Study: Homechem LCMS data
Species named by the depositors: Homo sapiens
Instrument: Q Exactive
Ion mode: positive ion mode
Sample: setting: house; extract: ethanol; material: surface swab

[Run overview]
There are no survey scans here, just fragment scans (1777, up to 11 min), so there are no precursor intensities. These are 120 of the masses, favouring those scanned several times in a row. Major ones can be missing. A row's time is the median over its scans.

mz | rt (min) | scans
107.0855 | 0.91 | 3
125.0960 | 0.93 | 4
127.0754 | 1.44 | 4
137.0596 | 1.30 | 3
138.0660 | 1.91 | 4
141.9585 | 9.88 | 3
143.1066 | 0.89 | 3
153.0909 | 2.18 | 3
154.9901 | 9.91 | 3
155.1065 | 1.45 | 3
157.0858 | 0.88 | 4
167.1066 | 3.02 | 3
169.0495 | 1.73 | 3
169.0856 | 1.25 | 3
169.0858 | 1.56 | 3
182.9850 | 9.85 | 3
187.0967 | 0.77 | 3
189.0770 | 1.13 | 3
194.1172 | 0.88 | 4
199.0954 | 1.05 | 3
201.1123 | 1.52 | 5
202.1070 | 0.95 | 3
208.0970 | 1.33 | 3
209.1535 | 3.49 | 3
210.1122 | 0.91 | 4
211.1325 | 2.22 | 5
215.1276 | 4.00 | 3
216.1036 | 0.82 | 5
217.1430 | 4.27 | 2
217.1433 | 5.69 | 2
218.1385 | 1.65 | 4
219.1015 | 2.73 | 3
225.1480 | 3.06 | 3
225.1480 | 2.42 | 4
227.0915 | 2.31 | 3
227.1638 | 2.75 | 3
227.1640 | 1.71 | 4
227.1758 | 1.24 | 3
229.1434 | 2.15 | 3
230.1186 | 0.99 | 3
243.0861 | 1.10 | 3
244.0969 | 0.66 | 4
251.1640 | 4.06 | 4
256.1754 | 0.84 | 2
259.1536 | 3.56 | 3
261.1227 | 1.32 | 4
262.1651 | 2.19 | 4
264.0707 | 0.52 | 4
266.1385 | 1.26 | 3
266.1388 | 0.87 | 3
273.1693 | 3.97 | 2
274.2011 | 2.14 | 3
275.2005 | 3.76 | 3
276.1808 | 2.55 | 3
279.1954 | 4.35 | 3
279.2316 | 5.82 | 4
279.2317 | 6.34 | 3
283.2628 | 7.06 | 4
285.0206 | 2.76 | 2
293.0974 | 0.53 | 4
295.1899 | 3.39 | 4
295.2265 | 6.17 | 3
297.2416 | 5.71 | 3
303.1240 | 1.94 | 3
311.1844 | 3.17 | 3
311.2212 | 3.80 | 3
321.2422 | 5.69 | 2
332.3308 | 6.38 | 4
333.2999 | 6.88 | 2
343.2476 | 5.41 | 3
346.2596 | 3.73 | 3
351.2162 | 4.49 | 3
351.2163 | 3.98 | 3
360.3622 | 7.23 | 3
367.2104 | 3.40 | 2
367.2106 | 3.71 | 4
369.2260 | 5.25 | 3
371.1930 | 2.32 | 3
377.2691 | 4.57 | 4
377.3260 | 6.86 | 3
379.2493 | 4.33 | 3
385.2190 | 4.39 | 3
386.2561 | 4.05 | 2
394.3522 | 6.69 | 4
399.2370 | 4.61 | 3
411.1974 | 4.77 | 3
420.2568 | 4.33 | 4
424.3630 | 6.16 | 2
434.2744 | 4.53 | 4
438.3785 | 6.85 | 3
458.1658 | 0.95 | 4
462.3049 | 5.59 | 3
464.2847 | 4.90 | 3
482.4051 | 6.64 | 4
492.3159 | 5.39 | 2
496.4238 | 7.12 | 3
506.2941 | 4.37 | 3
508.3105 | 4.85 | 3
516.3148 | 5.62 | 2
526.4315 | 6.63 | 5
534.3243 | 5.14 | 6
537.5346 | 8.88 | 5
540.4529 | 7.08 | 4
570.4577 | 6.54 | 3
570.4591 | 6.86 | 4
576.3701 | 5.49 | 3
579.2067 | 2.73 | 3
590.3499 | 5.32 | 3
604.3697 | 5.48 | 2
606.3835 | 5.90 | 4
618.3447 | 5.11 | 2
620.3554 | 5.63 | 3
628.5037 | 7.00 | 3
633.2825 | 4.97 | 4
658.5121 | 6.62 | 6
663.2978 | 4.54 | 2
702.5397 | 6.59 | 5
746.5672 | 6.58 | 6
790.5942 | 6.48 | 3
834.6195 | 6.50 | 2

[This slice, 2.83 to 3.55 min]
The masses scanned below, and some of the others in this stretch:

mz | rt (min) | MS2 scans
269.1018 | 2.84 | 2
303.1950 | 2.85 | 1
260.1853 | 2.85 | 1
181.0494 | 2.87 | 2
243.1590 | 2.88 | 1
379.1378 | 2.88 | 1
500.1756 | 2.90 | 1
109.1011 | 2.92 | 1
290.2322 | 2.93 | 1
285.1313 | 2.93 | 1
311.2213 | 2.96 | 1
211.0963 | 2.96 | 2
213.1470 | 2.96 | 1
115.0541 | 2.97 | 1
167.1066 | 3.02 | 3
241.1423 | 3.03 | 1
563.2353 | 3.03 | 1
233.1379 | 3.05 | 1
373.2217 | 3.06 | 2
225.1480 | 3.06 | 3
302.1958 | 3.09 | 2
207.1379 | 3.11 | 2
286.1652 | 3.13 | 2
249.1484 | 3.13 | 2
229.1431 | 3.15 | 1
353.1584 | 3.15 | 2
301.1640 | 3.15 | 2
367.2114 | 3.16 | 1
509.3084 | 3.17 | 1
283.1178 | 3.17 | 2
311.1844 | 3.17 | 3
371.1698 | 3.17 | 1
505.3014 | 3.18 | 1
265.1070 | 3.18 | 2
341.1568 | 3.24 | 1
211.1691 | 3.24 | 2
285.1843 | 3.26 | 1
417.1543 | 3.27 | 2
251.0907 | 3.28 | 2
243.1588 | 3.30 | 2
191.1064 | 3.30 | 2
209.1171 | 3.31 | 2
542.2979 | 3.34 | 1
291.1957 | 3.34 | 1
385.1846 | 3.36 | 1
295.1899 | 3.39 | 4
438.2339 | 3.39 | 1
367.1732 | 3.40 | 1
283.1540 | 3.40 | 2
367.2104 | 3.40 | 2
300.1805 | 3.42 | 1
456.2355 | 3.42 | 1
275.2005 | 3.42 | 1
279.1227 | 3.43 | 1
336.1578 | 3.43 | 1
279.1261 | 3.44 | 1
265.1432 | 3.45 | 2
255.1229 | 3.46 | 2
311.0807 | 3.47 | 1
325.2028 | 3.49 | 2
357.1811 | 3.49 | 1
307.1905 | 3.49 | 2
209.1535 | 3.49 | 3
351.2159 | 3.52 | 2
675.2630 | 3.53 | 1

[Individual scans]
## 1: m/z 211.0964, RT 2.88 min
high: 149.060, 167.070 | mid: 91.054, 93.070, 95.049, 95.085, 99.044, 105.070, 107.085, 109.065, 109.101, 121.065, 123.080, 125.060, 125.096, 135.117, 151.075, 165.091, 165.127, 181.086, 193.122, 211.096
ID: Composition C11H15O4+; not identified further. A better scan would help confirm this.
Fragment ions:
  m/z 91.054 C7H7+
  m/z 93.070 C7H9+
  m/z 95.049 C6H7O+
  m/z 95.085 C7H11+
  m/z 99.044 C5H7O2+
  m/z 105.070 C8H9+
  m/z 107.085 C8H11+
  m/z 109.065 C7H9O+
  m/z 109.101 C8H13+
  m/z 121.065 C8H9O+ (C3H6O3 lost)
  m/z 123.080 C8H11O+ (C3H4O3 lost)
  m/z 125.060 C7H9O2+ (C4H6O2 lost)
  m/z 149.060 C9H9O2+ (C2H6O2 lost)
  m/z 151.075 C9H11O2+ (C2H4O2 lost)
  m/z 165.091 C10H13O2+ (CH2O2 lost)
  m/z 167.070 C9H11O3+ (C2H4O lost)
  m/z 181.086 C10H13O3+ (CH2O lost)
  m/z 211.096 precursor

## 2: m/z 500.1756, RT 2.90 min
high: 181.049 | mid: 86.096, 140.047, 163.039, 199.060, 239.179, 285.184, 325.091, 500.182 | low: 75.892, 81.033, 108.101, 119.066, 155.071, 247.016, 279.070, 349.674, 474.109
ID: [M+NH4]+ of C22H26O12; a weak lead is 4-Hydroxy-2-methoxyphenol 1-O-(6-O-syringoyl)glucoside, COc1cc(O)ccc1OC1OC(COC(=O)c2cc(OC)c(O)c(OC)c2)C(O)C(O)C1O or something close to it. Class: Tannins.
Candidates for C22H26O12 [M+NH4]+, with the chance of each:
  4-Hydroxy-2-methoxyphenol 1-O-(6-O-syringoyl)glucoside, COc1cc(O)ccc1OC1OC(COC(=O)c2cc(OC)c(O)c(OC)c2)C(O)C(O)C1O (29%)
  COc1cc(OC2OC(COC(=O)c3cc(OC)c(O)c(OC)c3)C(O)C(O)C2O)ccc1O (25%)
  COc1ccc(OC2OC(COC(=O)c3cc(OC)c(O)c(OC)c3)C(O)C(O)C2O)c(O)c1 (6%)
  other (40%)
Fragment ions:
  m/z 81.033 C5H5O+
  m/z 163.039 C9H7O3+
  m/z 181.049 C9H9O4+
  m/z 199.060 C9H11O5+
  m/z 239.179 C18H23+
  m/z 279.070 C10H15O9+
  m/z 285.184 C19H25O2+
  m/z 325.091 C15H17O8+

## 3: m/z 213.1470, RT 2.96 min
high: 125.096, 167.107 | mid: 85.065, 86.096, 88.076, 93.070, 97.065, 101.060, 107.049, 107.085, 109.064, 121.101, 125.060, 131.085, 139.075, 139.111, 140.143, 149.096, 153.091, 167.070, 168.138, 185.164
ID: By mass alone: 168.138 C10H18NO+, 140.143 C9H18N+, 139.111 C9H15O+, 125.060 C7H9O2+, 121.101 C9H13+, 107.085 C8H11+, 101.060 C5H9O2+, 97.065 C6H9O+, 93.070 C7H9+, 85.065 C5H9O+. No formula scored well. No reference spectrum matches.

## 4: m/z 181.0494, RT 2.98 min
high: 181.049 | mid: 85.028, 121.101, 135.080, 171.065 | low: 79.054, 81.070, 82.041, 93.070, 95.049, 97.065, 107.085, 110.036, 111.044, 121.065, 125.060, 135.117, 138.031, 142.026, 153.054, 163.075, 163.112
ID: Composition C9H9O4+; not identified further.
Fragment ions:
  m/z 79.054 C6H7+
  m/z 81.070 C6H9+ (C3O4 lost)
  m/z 85.028 C4H5O2+ (C5H4O2 lost)
  m/z 93.070 C7H9+ (C2O4 lost)
  m/z 95.049 C6H7O+ (C3H2O3 lost)
  m/z 97.065 C6H9O+ (C3O3 lost)
  m/z 110.036 C6H6O2+•
  m/z 111.044 C6H7O2+ (C3H2O2 lost)
  m/z 125.060 C7H9O2+ (C2O2 lost)
  m/z 138.031 C7H6O3+•
  m/z 142.026 C6H6O4+•
  m/z 153.054 C8H9O3+ (CO lost)
  m/z 181.049 precursor

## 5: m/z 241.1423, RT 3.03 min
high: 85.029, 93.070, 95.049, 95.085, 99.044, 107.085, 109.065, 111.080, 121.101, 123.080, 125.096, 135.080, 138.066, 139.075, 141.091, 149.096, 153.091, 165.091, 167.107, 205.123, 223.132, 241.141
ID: C13H21O4+; most likely C13H20O4 as [M+H]+. No structure assigned.
Fragment ions:
  m/z 85.029 C4H5O2+
  m/z 93.070 C7H9+
  m/z 95.049 C6H7O+
  m/z 95.085 C7H11+
  m/z 99.044 C5H7O2+
  m/z 107.085 C8H11+
  m/z 109.065 C7H9O+
  m/z 111.080 C7H11O+
  m/z 121.101 C9H13+
  m/z 123.080 C8H11O+
  m/z 139.075 C8H11O2+
  m/z 141.091 C8H13O2+
  m/z 149.096 C10H13O+ (C3H8O3 lost)
  m/z 153.091 C9H13O2+ (C4H8O2 lost)
  m/z 165.091 C10H13O2+ (C3H8O2 lost)
  m/z 167.107 C10H15O2+ (C3H6O2 lost)
  m/z 205.123 C13H17O2+ (2 H2O lost)
  m/z 223.132 C13H19O3+ (H2O lost)
  m/z 241.141 precursor

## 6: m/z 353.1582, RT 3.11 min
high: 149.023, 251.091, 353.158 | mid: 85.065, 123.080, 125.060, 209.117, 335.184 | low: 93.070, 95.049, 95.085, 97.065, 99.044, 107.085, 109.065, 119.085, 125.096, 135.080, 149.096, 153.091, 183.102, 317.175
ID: Composition C18H25O7+; not identified further. Class: Benzene and substituted derivatives.
Fragment ions:
  m/z 85.065 C5H9O+
  m/z 123.080 C8H11O+
  m/z 125.060 C7H9O2+
  m/z 149.023 C8H5O3+
  m/z 209.117 C12H17O3+
  m/z 251.091 C13H15O5+
  m/z 353.158 precursor

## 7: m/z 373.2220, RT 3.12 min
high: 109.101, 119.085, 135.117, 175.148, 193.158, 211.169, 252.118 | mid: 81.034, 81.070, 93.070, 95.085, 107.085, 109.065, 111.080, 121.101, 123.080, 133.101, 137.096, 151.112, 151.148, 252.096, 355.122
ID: C19H33O7+; most likely C19H32O7 as [M+H]+. No structure assigned. Class: Fatty Acyls.
Candidates for C19H32O7 [M+H]+, with the chance of each:
  CC1=CC(=O)CC(C)(C)C1CCC(C)OC1OC(CO)C(O)C(O)C1O (12%)
  other (88%)
Fragment ions:
  m/z 81.034 C5H5O+
  m/z 81.070 C6H9+
  m/z 93.070 C7H9+
  m/z 95.085 C7H11+
  m/z 107.085 C8H11+
  m/z 109.065 C7H9O+
  m/z 109.101 C8H13+
  m/z 111.080 C7H11O+
  m/z 119.085 C9H11+
  m/z 121.101 C9H13+
  m/z 123.080 C8H11O+
  m/z 133.101 C10H13+
  m/z 135.117 C10H15+
  m/z 137.096 C9H13O+
  m/z 151.112 C10H15O+
  m/z 151.148 C11H19+
  m/z 175.148 C13H19+
  m/z 193.158 C13H21O+
  m/z 211.169 C13H23O2+

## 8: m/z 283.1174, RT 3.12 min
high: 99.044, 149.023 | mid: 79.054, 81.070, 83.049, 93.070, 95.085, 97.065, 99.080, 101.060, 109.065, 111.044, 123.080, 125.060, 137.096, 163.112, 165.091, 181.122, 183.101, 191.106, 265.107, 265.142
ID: Composition C14H19O6+; not identified further.
Fragment ions:
  m/z 79.054 C6H7+
  m/z 81.070 C6H9+
  m/z 83.049 C5H7O+
  m/z 93.070 C7H9+
  m/z 95.085 C7H11+
  m/z 97.065 C6H9O+
  m/z 99.044 C5H7O2+
  m/z 99.080 C6H11O+
  m/z 101.060 C5H9O2+
  m/z 109.065 C7H9O+
  m/z 111.044 C6H7O2+
  m/z 123.080 C8H11O+
  m/z 125.060 C7H9O2+
  m/z 137.096 C9H13O+
  m/z 149.023 C8H5O3+
  m/z 163.112 C11H15O+
  m/z 165.091 C10H13O2+
  m/z 181.122 C11H17O2+
  m/z 183.101 C10H15O3+
  m/z 191.106 C12H15O2+ (C2H4O4 lost)
  m/z 265.107 C14H17O5+ (H2O lost)

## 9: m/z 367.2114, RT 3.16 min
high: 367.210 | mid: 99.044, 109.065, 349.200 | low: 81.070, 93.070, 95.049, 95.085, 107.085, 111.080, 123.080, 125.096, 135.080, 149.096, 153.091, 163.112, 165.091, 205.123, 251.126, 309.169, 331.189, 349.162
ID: Best ion formula, uncertain: C18H32NaO6+.
Fragment ions:
  m/z 81.070 C6H9+
  m/z 93.070 C7H9+
  m/z 95.049 C6H7O+
  m/z 95.085 C7H11+
  m/z 99.044 C5H7O2+
  m/z 107.085 C8H11+
  m/z 109.065 C7H9O+
  m/z 111.080 C7H11O+
  m/z 123.080 C8H11O+
  m/z 149.096 C10H13O+
  m/z 153.091 C9H13O2+
  m/z 163.112 C11H15O+
  m/z 165.091 C10H13O2+
  m/z 251.126 C12H20NaO4+
  m/z 367.210 precursor

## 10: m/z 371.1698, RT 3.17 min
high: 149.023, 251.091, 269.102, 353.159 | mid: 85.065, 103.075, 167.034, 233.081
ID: [M+H]+ of C18H26O8; a weak lead is CC(CO)(CO)COC(=O)c1ccc(C(=O)OCC(C)(CO)CO)cc1 or something close to it. Class: Benzene and substituted derivatives.
Candidates for C18H26O8 [M+H]+, with the chance of each:
  CC(CO)(CO)COC(=O)c1ccc(C(=O)OCC(C)(CO)CO)cc1 (18%)
  CC(CO)(CO)COC(=O)c1ccccc1C(=O)OCC(C)(CO)CO (5%)
  bis(3,5-dihydroxypentyl) benzene-1,3-dicarboxylate, O=C(OCCC(O)CCO)c1cccc(C(=O)OCCC(O)CCO)c1 (3%)
  bis(2,3-dihydroxypentan-3-yl) benzene-1,4-dicarboxylate, CCC(O)(OC(=O)c1ccc(C(=O)OC(O)(CC)C(C)O)cc1)C(C)O (3%)
  other (71%)
Fragment ions:
  m/z 85.065 C5H9O+
  m/z 103.075 C5H11O2+
  m/z 149.023 C8H5O3+
  m/z 167.034 C8H7O4+
  m/z 251.091 C13H15O5+
  m/z 269.102 C13H17O6+
  m/z 353.159 C18H25O7+ (H2O lost)

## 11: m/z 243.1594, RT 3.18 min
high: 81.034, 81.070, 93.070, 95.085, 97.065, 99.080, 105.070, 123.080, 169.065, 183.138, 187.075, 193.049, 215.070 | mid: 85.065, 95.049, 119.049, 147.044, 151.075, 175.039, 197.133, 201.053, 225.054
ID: Best ion formula, uncertain: C13H23O4+.
Fragment ions:
  m/z 81.034 C5H5O+
  m/z 81.070 C6H9+
  m/z 85.065 C5H9O+
  m/z 93.070 C7H9+
  m/z 95.049 C6H7O+
  m/z 95.085 C7H11+
  m/z 97.065 C6H9O+
  m/z 99.080 C6H11O+
  m/z 105.070 C8H9+
  m/z 119.049 C8H7O+
  m/z 123.080 C8H11O+
  m/z 183.138 C11H19O2+ (C2H4O2 lost)

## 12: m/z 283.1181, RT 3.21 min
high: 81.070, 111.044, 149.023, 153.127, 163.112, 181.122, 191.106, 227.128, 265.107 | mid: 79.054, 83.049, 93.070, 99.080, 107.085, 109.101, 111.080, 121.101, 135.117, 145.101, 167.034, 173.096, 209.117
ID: C14H19O6+; most likely C14H18O6 as [M+H]+. No structure assigned.
Fragment ions:
  m/z 79.054 C6H7+
  m/z 81.070 C6H9+
  m/z 83.049 C5H7O+
  m/z 93.070 C7H9+
  m/z 99.080 C6H11O+
  m/z 107.085 C8H11+
  m/z 109.101 C8H13+
  m/z 111.044 C6H7O2+
  m/z 111.080 C7H11O+
  m/z 121.101 C9H13+
  m/z 135.117 C10H15+
  m/z 145.101 C11H13+
  m/z 149.023 C8H5O3+
  m/z 153.127 C10H17O+
  m/z 163.112 C11H15O+
  m/z 167.034 C8H7O4+
  m/z 173.096 C12H13O+
  m/z 181.122 C11H17O2+
  m/z 191.106 C12H15O2+ (C2H4O4 lost)
  m/z 209.117 C12H17O3+ (C2H2O3 lost)
  m/z 227.128 C12H19O4+ (C2O2 lost)
  m/z 265.107 C14H17O5+ (H2O lost)

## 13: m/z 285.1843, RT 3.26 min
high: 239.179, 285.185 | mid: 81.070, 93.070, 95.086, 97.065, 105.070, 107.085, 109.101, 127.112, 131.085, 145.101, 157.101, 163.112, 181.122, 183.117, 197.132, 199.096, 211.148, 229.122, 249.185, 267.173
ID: Composition C19H25O2+; not identified further.
Fragment ions:
  m/z 81.070 C6H9+
  m/z 93.070 C7H9+
  m/z 95.086 C7H11+
  m/z 97.065 C6H9O+
  m/z 105.070 C8H9+
  m/z 107.085 C8H11+
  m/z 109.101 C8H13+
  m/z 127.112 C8H15O+
  m/z 131.085 C10H11+
  m/z 145.101 C11H13+
  m/z 157.101 C12H13+
  m/z 163.112 C11H15O+
  m/z 181.122 C11H17O2+
  m/z 183.117 C14H15+
  m/z 197.132 C15H17+ (C4H8O2 lost)
  m/z 211.148 C16H19+ (C3H6O2 lost)
  m/z 229.122 C15H17O2+ (C4H8 lost)
  m/z 239.179 C18H23+ (CH2O2 lost)
  m/z 267.173 C19H23O+ (H2O lost)
  m/z 285.185 precursor

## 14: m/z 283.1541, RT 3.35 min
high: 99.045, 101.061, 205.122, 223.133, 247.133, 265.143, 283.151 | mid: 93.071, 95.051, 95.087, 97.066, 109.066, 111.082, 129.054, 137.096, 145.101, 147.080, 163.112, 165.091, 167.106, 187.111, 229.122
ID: Neutral losses: H2O to 265.143, 2 H2O to 247.133, C2H4O2 to 223.133, C6H10O4 to 137.096. Ranked ion formulas (unconfirmed): C15H23O5+, score 0.88. If right, neutral C15H22O5, [M+H]+. Assuming C15H23O5+: fragment formulas: 265.143 C15H21O4+, 247.133 C15H19O3+, 229.122 C15H17O2+, 223.133 C13H19O3+, 205.122 C13H17O2+, 187.111 C13H15O+, 167.106 C10H15O2+, 165.091 C10H13O2+, 163.112 C11H15O+, 147.080 C10H11O+, 145.101 C11H13+, 137.096 C9H13O+, 129.054 C6H9O3+. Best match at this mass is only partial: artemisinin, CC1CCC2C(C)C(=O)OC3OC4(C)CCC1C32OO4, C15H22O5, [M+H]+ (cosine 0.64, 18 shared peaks).

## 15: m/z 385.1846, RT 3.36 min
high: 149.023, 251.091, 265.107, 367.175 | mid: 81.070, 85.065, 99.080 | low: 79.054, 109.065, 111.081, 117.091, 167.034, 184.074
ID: C19H29O8+; most likely C19H28O8 as [M+H]+. No structure assigned. Class: Benzene and substituted derivatives.
Fragment ions:
  m/z 81.070 C6H9+
  m/z 85.065 C5H9O+
  m/z 99.080 C6H11O+
  m/z 149.023 C8H5O3+
  m/z 251.091 C13H15O5+
  m/z 265.107 C14H17O5+
  m/z 367.175 C19H27O7+ (H2O lost)

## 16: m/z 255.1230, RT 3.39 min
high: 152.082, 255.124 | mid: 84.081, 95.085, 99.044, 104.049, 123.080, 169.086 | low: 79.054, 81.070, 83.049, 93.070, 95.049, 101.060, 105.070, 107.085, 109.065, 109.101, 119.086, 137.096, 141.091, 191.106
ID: Neutral losses: C5H8O4 to 123.080. By mass alone: 152.082 C7H10N3O+, 141.091 C8H13O2+, 137.096 C9H13O+, 123.080 C8H11O+, 119.086 C9H11+, 109.101 C8H13+, 109.065 C7H9O+, 107.085 C8H11+, 104.049 C7H6N+, 99.044 C5H7O2+, 95.085 C7H11+, 95.049 C6H7O+, 93.070 C7H9+, 84.081 C5H10N+, 83.049 C5H7O+, 81.070 C6H9+, 79.054 C6H7+. No formula scored well. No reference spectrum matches.

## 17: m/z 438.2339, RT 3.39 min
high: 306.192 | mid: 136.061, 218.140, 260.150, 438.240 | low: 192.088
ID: Neutral losses: C5H8O4 to 306.192. No formula scored well. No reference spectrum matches.

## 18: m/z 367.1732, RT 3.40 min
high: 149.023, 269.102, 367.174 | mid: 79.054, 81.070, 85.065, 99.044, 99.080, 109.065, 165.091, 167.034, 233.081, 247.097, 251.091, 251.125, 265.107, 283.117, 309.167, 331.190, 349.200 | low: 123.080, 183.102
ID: Appears at about the same time as scan 15, and the two masses fit one molecule, C19H28O8, as [M+H]+ there and [M+H-H2O]+ here. Going by this scan only: Ranked ion formulas (unconfirmed): C19H27O7+, score 0.67; C17H28NaO7+, score 0.13. Assuming C19H27O7+: fragments: 283.117 C14H19O6+, 269.102 C13H17O6+, 265.107 C14H17O5+, 251.091 C13H15O5+, 247.097 C14H15O4+, 233.081 C13H13O4+, 167.034 C8H7O4+, 165.091 C10H13O2+, 149.023 C8H5O3+, 123.080 C8H11O+, 109.065 C7H9O+, 99.080 C6H11O+, 99.044 C5H7O2+, 85.065 C5H9O+, 81.070 C6H9+, 79.054 C6H7+. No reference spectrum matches.

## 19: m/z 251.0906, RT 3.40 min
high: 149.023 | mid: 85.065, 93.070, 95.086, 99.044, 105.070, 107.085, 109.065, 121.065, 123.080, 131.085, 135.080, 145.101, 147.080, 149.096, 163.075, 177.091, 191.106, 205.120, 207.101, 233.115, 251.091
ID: Composition C13H15O5+; not identified further.
Fragment ions:
  m/z 85.065 C5H9O+
  m/z 93.070 C7H9+
  m/z 95.086 C7H11+
  m/z 99.044 C5H7O2+
  m/z 105.070 C8H9+
  m/z 107.085 C8H11+
  m/z 109.065 C7H9O+
  m/z 121.065 C8H9O+
  m/z 123.080 C8H11O+
  m/z 131.085 C10H11+
  m/z 145.101 C11H13+
  m/z 147.080 C10H11O+
  m/z 149.023 C8H5O3+
  m/z 149.096 C10H13O+
  m/z 163.075 C10H11O2+ (C3H4O3 lost)
  m/z 177.091 C11H13O2+ (C2H2O3 lost)
  m/z 207.101 C12H15O3+ (CO2 lost)
  m/z 251.091 precursor

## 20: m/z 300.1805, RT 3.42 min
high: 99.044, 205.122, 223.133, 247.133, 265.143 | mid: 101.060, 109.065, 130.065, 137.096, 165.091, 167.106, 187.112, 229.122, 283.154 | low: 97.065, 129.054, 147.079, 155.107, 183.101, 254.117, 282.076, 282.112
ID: C15H26NO5+; most likely C15H22O5 as [M+NH4]+. No structure assigned.
Candidates for C15H22O5 [M+NH4]+, with the chance of each:
  2,5,8,11,14-Pentadecanepentone, CC(=O)CCC(=O)CCC(=O)CCC(=O)CCC(C)=O (13%)
  other (87%)
Fragment ions:
  m/z 99.044 C5H7O2+
  m/z 101.060 C5H9O2+
  m/z 109.065 C7H9O+
  m/z 129.054 C6H9O3+
  m/z 137.096 C9H13O+
  m/z 155.107 C9H15O2+
  m/z 165.091 C10H13O2+
  m/z 167.106 C10H15O2+
  m/z 187.112 C13H15O+
  m/z 205.122 C13H17O2+
  m/z 223.133 C13H19O3+ (C2H7NO2 lost)
  m/z 229.122 C15H17O2+
  m/z 247.133 C15H19O3+ (2 H2O + NH3 lost)
  m/z 265.143 C15H21O4+ (H2O + NH3 lost)
  m/z 283.154 C15H23O5+ (NH3 lost)

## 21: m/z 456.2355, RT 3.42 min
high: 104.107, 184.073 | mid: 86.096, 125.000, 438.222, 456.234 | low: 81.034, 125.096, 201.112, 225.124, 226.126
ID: C19H39NO9P+; most likely C19H38NO9P as [M+H]+. No structure assigned. Class: Glycerophospholipids.
Candidates for C19H38NO9P [M+H]+, with the chance of each:
  CCOC(=O)CCCCCCCC(=O)OCC(O)COP(=O)([O-])OCC[N+](C)(C)C (in silico) (13%)
  other (87%)
Fragment ions:
  m/z 86.096 C5H12N+
  m/z 104.107 C5H14NO+
  m/z 125.000 C2H6O4P+
  m/z 184.073 C5H15NO4P+
  m/z 456.234 precursor

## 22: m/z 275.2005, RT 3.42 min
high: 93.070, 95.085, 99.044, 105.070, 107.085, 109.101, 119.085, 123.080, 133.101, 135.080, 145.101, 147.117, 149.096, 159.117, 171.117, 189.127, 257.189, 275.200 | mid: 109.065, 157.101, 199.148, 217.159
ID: Composition C18H27O2+; not identified further.
Fragment ions:
  m/z 93.070 C7H9+
  m/z 95.085 C7H11+
  m/z 99.044 C5H7O2+
  m/z 105.070 C8H9+
  m/z 107.085 C8H11+
  m/z 109.065 C7H9O+
  m/z 109.101 C8H13+
  m/z 119.085 C9H11+
  m/z 123.080 C8H11O+
  m/z 133.101 C10H13+
  m/z 145.101 C11H13+
  m/z 147.117 C11H15+
  m/z 149.096 C10H13O+
  m/z 157.101 C12H13+
  m/z 159.117 C12H15+
  m/z 171.117 C13H15+
  m/z 189.127 C13H17O+ (C5H10O lost)
  m/z 199.148 C15H19+ (C3H8O2 lost)
  m/z 217.159 C15H21O+ (C3H6O lost)
  m/z 257.189 C18H25O+ (H2O lost)
  m/z 275.200 precursor

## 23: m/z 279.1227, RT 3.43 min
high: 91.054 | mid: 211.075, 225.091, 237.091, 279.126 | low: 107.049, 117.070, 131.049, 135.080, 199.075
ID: Composition C15H19O5+; not identified further.
Candidates for C15H18O5 [M+H]+, with the chance of each:
  CC1(C)OC2OC(C=O)C(OCc3ccccc3)C2O1 (16%)
  other (84%)
Fragment ions:
  m/z 91.054 C7H7+
  m/z 211.075 C14H11O2+
  m/z 225.091 C15H13O2+ (3 H2O lost)

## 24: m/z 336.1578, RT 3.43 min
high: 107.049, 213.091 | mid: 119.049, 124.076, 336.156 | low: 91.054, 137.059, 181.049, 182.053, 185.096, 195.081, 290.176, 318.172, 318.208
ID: C21H22NO3+; most likely C21H21NO3 as [M+H]+. No structure assigned.
Fragment ions:
  m/z 91.054 C7H7+
  m/z 107.049 C7H7O+
  m/z 119.049 C8H7O+
  m/z 124.076 C7H10NO+
  m/z 213.091 C14H13O2+
  m/z 336.156 precursor

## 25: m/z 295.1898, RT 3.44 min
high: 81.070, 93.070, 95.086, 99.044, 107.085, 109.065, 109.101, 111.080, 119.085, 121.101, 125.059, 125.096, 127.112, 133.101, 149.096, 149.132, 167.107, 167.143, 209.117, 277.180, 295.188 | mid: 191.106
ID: Composition C17H27O4+; not identified further.
Fragment ions:
  m/z 81.070 C6H9+
  m/z 93.070 C7H9+
  m/z 95.086 C7H11+
  m/z 99.044 C5H7O2+
  m/z 107.085 C8H11+
  m/z 109.065 C7H9O+
  m/z 109.101 C8H13+
  m/z 111.080 C7H11O+
  m/z 119.085 C9H11+
  m/z 121.101 C9H13+
  m/z 125.059 C7H9O2+
  m/z 127.112 C8H15O+
  m/z 133.101 C10H13+
  m/z 149.096 C10H13O+
  m/z 149.132 C11H17+
  m/z 167.107 C10H15O2+
  m/z 167.143 C11H19O+
  m/z 191.106 C12H15O2+
  m/z 209.117 C12H17O3+ (C5H10O lost)
  m/z 277.180 C17H25O3+ (H2O lost)
  m/z 295.188 precursor

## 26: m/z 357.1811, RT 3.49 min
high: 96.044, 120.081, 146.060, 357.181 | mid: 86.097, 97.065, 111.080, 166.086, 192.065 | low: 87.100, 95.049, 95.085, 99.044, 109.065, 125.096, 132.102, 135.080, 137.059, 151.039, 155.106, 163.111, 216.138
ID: C20H25N2O4+; most likely C20H24N2O4 as [M+H]+. No structure assigned. Class: Carboxylic acids and derivatives.
Fragment ions:
  m/z 86.097 C5H12N+
  m/z 96.044 C5H6NO+
  m/z 97.065 C6H9O+
  m/z 99.044 C5H7O2+
  m/z 109.065 C7H9O+
  m/z 111.080 C7H11O+
  m/z 120.081 C8H10N+
  m/z 146.060 C9H8NO+
  m/z 151.039 C8H7O3+
  m/z 166.086 C9H12NO2+
  m/z 192.065 C10H10NO3+
  m/z 357.181 precursor

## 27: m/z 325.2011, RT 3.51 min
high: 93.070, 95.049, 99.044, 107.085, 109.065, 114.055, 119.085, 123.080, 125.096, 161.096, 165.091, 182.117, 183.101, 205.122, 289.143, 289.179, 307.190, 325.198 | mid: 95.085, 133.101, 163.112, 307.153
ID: Neutral losses: H2O to 307.190, 2 H2O to 289.179. By mass alone: 163.112 C11H15O+, 133.101 C10H13+, 123.080 C8H11O+, 119.085 C9H11+, 114.055 C5H8NO2+, 109.065 C7H9O+, 107.085 C8H11+, 99.044 C5H7O2+, 95.085 C7H11+, 95.049 C6H7O+, 93.070 C7H9+. No formula scored well. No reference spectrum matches.

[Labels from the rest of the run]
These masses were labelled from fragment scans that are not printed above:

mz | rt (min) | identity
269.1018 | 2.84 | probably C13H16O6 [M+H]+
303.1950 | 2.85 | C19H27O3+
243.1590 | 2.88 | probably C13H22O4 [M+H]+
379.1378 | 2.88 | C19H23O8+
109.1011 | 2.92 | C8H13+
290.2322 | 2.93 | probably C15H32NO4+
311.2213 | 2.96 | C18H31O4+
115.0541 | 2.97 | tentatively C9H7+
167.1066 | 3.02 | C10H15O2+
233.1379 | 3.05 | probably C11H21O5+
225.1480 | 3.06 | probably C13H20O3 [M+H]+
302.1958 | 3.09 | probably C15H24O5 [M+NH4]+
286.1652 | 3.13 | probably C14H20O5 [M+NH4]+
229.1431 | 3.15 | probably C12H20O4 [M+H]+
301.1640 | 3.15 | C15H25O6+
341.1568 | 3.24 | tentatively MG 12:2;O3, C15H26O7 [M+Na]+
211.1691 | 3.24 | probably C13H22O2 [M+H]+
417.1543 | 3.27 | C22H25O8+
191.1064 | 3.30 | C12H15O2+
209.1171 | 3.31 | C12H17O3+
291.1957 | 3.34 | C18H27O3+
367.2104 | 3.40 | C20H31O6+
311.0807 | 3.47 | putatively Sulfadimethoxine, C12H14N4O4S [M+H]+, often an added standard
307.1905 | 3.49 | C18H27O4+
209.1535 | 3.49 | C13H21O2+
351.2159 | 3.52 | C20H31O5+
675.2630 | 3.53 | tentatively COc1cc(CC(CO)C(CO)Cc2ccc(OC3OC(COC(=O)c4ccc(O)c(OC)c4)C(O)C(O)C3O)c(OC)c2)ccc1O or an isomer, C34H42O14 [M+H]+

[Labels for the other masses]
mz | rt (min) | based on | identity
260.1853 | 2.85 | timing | probably [M+NH4]+ of the molecule that gives 243.1590 (C13H22O4)
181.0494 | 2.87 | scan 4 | C9H9O4+
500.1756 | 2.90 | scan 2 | tentatively 4-Hydroxy-2-methoxyphenol 1-O-(6-O-syringoyl)glucoside or an isomer, C22H26O12 [M+NH4]+
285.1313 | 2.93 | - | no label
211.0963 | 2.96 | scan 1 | probably C11H15O4+
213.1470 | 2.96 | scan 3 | no label
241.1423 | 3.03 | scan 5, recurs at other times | probably C13H20O4 [M+H]+ (perhaps background, or a peak's tail)
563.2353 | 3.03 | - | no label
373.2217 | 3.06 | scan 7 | probably C19H32O7 [M+H]+
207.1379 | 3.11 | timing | probably [M+H-H2O]+ of the molecule that gives 225.1480 (C13H20O3)
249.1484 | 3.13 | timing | probably [M+H-2H2O]+ of the molecule that gives 302.1958 (C15H24O5)
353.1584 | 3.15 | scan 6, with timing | probably [M+H-H2O]+ of the molecule that gives 371.1698 (tentatively CC(CO)(CO)COC(=O)c1ccc(C(=O)OCC(C)(CO)CO)cc1 or an isomer)
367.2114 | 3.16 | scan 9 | tentatively C18H32NaO6+
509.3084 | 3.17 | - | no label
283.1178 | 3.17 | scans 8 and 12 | probably C14H18O6 [M+H]+
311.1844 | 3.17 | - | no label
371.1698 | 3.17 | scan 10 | tentatively CC(CO)(CO)COC(=O)c1ccc(C(=O)OCC(C)(CO)CO)cc1 or an isomer, C18H26O8 [M+H]+
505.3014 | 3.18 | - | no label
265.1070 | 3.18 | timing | probably [M+H-H2O]+ of the molecule that gives 283.1178 (C14H18O6)
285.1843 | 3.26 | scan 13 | C19H25O2+
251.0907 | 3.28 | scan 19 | C13H15O5+
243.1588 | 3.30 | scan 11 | tentatively C13H23O4+
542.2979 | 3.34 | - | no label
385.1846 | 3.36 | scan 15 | probably C19H28O8 [M+H]+
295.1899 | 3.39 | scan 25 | C17H27O4+
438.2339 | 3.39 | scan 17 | no label
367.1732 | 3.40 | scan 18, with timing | probably [M+H-H2O]+ of the molecule that gives 385.1846 (C19H28O8)
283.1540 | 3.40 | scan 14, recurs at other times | no label (perhaps background, or a peak's tail)
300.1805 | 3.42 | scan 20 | probably C15H22O5 [M+NH4]+
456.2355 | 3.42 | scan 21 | probably C19H38NO9P [M+H]+
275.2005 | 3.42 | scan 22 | C18H27O2+
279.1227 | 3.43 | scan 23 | C15H19O5+
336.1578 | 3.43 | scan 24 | probably C21H21NO3 [M+H]+
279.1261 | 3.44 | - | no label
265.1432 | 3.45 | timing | probably [M+H-H2O]+ of the molecule that gives 300.1805 (C15H22O5)
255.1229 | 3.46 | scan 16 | no label
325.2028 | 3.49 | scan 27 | no label
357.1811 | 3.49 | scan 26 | probably C20H24N2O4 [M+H]+

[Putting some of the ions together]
- At 2.88 min, 2 masses probably come from one molecule, C13H22O4: 243.1590 [M+H]+ and 260.1853 [M+NH4]+.
- At 3.06 min, 2 masses probably come from one molecule, C13H20O3: 225.1480 [M+H]+ and 207.1379 [M+H-H2O]+.
- At 3.09 min, 2 masses probably come from one molecule, C15H24O5: 302.1958 [M+NH4]+ and 249.1484 [M+H-2H2O]+.
- At 3.17 min, 2 masses probably come from one molecule, C14H18O6: 283.1178 [M+H]+ and 265.1070 [M+H-H2O]+.
- At 3.17 min, 2 masses probably come from one molecule, tentatively CC(CO)(CO)COC(=O)c1ccc(C(=O)OCC(C)(CO)CO)cc1 or an isomer (C18H26O8): 371.1698 [M+H]+ and 353.1584 [M+H-H2O]+.
- At 3.36 min, 2 masses probably come from one molecule, C19H28O8: 385.1846 [M+H]+ and 367.1732 [M+H-H2O]+.
- At 3.42 min, 2 masses probably come from one molecule, C15H22O5: 300.1805 [M+NH4]+ and 265.1432 [M+H-H2O]+.